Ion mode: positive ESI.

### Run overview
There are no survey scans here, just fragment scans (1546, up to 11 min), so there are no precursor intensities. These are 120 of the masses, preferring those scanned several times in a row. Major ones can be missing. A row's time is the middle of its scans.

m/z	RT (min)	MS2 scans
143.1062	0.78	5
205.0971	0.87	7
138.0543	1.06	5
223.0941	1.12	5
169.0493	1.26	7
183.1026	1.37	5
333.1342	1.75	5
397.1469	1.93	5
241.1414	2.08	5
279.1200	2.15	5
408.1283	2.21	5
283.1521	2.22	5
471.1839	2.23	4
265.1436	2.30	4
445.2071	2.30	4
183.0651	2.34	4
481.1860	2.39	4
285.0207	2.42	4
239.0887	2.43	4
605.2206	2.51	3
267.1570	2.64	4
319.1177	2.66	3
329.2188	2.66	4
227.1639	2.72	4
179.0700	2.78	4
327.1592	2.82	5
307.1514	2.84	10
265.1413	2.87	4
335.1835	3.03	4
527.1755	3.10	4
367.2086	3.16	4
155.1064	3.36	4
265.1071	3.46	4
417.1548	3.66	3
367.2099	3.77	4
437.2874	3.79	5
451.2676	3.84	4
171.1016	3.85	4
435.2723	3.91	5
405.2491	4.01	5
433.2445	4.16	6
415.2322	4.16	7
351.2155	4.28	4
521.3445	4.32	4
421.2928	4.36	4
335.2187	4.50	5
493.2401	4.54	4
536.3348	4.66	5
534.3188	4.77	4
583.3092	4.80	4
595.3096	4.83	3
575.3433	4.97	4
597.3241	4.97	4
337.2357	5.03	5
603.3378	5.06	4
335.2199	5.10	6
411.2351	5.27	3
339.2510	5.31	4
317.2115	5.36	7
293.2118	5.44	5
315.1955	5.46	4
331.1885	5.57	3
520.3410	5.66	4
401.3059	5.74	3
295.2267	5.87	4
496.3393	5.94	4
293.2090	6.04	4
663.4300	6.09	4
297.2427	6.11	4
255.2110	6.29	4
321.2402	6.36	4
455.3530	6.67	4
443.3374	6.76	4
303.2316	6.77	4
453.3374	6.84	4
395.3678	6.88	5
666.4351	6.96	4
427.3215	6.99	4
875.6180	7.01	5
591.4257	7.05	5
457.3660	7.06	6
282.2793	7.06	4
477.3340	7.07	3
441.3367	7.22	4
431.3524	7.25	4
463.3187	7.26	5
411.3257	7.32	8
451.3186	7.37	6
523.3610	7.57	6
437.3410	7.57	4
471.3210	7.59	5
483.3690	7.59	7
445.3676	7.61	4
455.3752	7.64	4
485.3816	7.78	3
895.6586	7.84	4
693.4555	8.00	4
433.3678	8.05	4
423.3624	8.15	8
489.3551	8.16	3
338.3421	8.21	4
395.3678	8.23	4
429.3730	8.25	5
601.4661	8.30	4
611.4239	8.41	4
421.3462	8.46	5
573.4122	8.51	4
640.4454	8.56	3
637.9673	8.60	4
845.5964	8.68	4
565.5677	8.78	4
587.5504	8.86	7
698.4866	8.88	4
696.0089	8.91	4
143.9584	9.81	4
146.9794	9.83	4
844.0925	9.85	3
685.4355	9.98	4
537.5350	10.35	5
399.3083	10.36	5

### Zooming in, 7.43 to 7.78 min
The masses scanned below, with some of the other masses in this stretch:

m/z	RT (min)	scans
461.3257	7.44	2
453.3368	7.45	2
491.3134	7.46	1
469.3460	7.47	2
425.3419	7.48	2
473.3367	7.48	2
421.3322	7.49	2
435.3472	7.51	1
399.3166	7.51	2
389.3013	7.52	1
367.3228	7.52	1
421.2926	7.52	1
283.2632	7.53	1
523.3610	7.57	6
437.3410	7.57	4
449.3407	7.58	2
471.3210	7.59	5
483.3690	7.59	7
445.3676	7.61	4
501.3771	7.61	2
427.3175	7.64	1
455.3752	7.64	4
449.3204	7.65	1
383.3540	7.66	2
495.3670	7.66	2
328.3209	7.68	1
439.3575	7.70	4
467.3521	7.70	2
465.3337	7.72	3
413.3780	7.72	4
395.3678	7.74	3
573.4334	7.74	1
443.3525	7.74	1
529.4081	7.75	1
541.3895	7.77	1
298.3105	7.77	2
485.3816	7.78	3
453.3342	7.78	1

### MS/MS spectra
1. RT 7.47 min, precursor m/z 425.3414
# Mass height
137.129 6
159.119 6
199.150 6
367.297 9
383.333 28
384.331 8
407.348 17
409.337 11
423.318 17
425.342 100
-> Best ion formula, uncertain: C29H45O2+.

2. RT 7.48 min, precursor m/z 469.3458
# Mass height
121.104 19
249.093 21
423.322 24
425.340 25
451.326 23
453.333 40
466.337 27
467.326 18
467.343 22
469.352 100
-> Unknown.

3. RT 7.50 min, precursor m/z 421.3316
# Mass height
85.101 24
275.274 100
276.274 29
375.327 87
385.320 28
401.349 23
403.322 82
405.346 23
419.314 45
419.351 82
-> The ion is C26H45O4+.

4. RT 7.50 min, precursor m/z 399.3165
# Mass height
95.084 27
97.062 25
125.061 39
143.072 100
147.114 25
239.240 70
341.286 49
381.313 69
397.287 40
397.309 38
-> Not annotated.

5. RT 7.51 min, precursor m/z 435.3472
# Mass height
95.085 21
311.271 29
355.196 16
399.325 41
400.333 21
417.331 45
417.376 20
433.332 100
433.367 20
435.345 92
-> The ion is C27H47O4+.

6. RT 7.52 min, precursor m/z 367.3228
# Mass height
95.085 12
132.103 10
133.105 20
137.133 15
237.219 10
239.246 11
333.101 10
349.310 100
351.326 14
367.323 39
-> Small ions: 137.133 C10H17+, 95.085 C7H11+.

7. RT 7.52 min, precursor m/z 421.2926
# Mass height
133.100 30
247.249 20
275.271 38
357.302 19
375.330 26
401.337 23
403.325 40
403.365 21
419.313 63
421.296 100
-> Unknown.

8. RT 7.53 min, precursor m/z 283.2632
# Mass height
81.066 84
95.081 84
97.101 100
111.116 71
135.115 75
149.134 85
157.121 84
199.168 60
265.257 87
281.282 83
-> The ion is C18H35O2+. Much of the strong signal is not assigned to this ion.

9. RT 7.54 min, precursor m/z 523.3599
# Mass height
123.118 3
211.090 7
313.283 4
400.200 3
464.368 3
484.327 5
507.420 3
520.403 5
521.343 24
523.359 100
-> Best ion formula, uncertain: C28H52NaO7+.

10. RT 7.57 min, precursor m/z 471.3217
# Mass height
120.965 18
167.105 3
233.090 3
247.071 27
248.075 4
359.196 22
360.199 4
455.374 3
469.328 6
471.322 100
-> Ion C24H49NaO5P+, likely [M+Na]+ of C24H49O5P; structure open.
Fragment ions:
233.090 C8H19NaO4P+
247.071 C8H17NaO5P+
359.196 C16H33NaO5P+
471.322 precursor
Ranked candidates for C24H49O5P [M+Na]+:
bis(2-ethylhexyl) (2-ethyl-6-oxohexyl) phosphate, CCCCC(CC)COP(=O)(OCC(CC)CCCC)OCC(CC)CCCC=O: 0.43
CCCCC(CC)COP(=O)(OCC(CC)CCCC)OCC(CC)CCC(C)=O (in silico): 0.03
none of these: 0.54

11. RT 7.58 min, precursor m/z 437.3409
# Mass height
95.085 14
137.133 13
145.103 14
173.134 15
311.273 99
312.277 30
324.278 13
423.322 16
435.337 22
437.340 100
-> Best ion formula, uncertain: C30H45O2+.

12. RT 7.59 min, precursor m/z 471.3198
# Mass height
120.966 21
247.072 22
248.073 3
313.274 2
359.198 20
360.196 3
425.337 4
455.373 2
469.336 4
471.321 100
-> Best ion formula, uncertain: C24H49NaO5P+. This scan alone may not settle the call.

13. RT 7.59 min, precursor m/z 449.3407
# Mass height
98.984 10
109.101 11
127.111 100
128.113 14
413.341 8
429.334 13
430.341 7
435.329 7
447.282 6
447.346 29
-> Comes out with scan 10, and the two masses fit one molecule, C24H49O5P, as [M+Na]+ there and [M+H]+ here. That would make the ion C24H50O5P+.
Fragment ions:
98.984 H4O4P+
109.101 C8H13+
127.111 C8H15O+

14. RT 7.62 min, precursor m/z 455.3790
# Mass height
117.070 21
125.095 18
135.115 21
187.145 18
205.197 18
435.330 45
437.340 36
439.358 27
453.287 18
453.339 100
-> Small ions: 117.070 C9H9+.

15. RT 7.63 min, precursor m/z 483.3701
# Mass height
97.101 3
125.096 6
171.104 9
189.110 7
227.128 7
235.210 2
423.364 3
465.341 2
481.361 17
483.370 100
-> Best ion formula, uncertain: C28H51O6+. This scan alone may not settle the call.

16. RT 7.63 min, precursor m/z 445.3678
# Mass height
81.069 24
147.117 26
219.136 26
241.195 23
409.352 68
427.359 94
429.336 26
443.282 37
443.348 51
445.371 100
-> Small ions: 147.117 C11H15+.

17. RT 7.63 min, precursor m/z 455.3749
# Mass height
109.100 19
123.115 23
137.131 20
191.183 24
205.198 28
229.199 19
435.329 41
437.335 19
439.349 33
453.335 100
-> Unknown.

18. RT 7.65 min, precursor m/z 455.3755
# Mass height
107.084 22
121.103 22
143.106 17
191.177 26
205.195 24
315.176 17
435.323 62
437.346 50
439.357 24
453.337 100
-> Unassigned.

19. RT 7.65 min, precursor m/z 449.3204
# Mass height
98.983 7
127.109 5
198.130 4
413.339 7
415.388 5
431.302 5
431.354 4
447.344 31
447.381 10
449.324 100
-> Unassigned.

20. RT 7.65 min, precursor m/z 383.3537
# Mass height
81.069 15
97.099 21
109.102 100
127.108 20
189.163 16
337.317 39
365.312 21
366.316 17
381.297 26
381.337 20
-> The ion is C24H47O3+. This scan alone may not settle the call.

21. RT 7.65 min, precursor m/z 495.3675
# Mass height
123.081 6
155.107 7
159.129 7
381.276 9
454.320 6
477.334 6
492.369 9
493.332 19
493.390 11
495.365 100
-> Best ion formula, uncertain: C27H52NaO6+. Another ion of the same compound would help confirm this.

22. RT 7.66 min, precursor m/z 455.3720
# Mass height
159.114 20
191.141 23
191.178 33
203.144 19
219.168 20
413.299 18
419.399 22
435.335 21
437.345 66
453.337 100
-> No confident match or formula.

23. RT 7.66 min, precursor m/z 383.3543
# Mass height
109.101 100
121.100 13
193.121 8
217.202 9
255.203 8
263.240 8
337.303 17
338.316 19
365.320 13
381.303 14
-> Small ions: 109.101 C8H13+.

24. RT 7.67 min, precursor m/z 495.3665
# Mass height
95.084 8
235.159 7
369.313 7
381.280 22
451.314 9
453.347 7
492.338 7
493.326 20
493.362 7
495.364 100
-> Best ion formula, uncertain: C27H52NaO6+. Another ion of the same compound would help confirm this.

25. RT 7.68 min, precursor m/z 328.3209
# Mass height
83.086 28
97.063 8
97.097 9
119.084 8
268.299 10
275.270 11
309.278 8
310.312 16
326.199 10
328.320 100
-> The ion is C20H42NO2+.

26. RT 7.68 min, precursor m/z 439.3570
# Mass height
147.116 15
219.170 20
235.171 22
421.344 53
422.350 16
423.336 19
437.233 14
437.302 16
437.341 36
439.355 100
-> The ion is C30H47O2+.

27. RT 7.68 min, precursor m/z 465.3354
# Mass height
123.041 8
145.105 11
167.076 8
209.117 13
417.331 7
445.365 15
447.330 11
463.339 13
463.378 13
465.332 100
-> Best ion formula, uncertain: C29H46NaO3+. Another ion of the same compound would help confirm this.

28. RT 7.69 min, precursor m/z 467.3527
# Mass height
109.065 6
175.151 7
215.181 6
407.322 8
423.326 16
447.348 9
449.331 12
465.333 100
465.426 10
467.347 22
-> Best ion formula, uncertain: C31H47O3+. This scan alone may not settle the call.

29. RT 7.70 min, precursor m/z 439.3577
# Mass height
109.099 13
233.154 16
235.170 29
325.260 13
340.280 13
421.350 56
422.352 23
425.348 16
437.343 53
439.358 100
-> Best ion formula, uncertain: C30H47O2+.

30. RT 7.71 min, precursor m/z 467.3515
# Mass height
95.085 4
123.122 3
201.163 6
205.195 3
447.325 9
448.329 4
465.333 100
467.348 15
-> Best ion formula, uncertain: C31H47O3+. This scan alone may not settle the call.

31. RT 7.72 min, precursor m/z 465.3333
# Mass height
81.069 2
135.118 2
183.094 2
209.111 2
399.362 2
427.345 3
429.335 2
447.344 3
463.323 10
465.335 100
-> The ion is C29H46NaO3+. Another ion of the same compound would help confirm this.

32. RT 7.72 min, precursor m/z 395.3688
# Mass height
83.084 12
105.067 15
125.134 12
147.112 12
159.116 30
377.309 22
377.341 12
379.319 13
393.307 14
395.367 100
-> Best ion formula, uncertain: C29H47+. This scan alone may not settle the call.

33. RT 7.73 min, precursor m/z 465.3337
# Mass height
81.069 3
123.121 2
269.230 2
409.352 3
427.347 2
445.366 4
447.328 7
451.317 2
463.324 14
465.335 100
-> The ion is C29H46NaO3+. Another ion of the same compound would help confirm this.

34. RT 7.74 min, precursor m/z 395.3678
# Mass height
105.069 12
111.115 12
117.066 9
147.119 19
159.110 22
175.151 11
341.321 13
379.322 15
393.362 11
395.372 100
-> Small ions: 105.069 C8H9+.

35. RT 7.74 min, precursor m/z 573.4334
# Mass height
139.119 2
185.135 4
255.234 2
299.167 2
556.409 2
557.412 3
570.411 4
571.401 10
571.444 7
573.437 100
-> No confident match or formula.

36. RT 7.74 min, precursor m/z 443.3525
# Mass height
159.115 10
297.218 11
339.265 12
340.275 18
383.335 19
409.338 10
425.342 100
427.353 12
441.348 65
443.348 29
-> The ion is C29H47O3+.

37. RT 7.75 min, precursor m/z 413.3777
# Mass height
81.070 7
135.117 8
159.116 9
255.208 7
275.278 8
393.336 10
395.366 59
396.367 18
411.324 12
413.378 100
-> The ion is C29H49O+.
Fragment ions:
81.070 C6H9+
135.117 C10H15+
159.116 C12H15+
395.366 C29H47+ (loss of H2O)
413.378 precursor
Ranked candidates for C29H48O [M+H]+:
CC(C)CCCC(C)C1CCC2C3=CC=C4CCC(O)CCC4(C)C(CCC21C)C3: 0.10
C=C(C)C(CC)CCC(C)C1CCC2C3CC=C4CCCC(O)C4(C)C3CCC12C: 0.05
none of these: 0.85

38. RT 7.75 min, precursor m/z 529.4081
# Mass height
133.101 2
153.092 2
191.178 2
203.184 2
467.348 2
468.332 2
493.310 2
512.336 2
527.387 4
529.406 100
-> Best ion formula, uncertain: C28H58NaO7+. Another ion of the same compound would help confirm this.

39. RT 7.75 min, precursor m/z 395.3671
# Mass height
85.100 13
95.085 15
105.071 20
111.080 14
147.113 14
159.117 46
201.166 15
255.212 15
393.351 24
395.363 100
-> Small ions: 159.117 C12H15+, 95.085 C7H11+.

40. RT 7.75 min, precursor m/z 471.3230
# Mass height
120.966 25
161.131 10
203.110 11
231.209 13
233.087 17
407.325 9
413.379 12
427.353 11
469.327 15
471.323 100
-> Unassigned.

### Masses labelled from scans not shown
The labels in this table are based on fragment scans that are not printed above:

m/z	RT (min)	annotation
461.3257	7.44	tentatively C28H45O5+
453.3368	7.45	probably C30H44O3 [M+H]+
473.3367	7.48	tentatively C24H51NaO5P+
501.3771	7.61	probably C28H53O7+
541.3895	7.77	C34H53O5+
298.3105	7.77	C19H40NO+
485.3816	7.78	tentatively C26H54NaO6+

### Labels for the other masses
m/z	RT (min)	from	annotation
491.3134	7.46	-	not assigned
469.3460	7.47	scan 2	not assigned
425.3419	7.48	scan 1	tentatively C29H45O2+
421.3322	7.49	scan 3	probably C26H45O4+
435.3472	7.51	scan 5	probably C27H47O4+
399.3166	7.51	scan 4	not assigned
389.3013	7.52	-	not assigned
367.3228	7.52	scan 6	not assigned
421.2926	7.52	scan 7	not assigned
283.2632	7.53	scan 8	probably C18H35O2+ (the spectrum may be mixed)
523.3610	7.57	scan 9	tentatively C28H52NaO7+
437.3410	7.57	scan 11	tentatively C30H45O2+
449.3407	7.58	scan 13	probably C24H49O5P [M+H]+
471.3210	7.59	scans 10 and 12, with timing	probably [M+Na]+ of the molecule that gives 449.3407 (C24H49O5P)
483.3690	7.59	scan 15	tentatively C28H51O6+
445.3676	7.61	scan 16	not assigned
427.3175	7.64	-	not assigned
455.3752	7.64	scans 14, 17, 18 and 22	not assigned
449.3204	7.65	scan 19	not assigned
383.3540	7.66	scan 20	probably C24H47O3+
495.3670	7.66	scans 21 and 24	tentatively C27H52NaO6+
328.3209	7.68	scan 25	probably C20H42NO2+
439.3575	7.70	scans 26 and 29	probably C30H47O2+
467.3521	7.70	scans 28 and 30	tentatively C31H47O3+
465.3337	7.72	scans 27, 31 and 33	tentatively C29H46NaO3+
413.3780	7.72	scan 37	C29H49O+
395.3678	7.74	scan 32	tentatively C29H47+
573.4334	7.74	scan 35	not assigned
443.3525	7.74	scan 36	probably C29H47O3+
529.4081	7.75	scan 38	tentatively C28H58NaO7+
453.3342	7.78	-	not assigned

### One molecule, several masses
- At 7.58 min, 2 masses probably come from one molecule, C24H49O5P: 449.3407 [M+H]+ and 471.3210 [M+Na]+.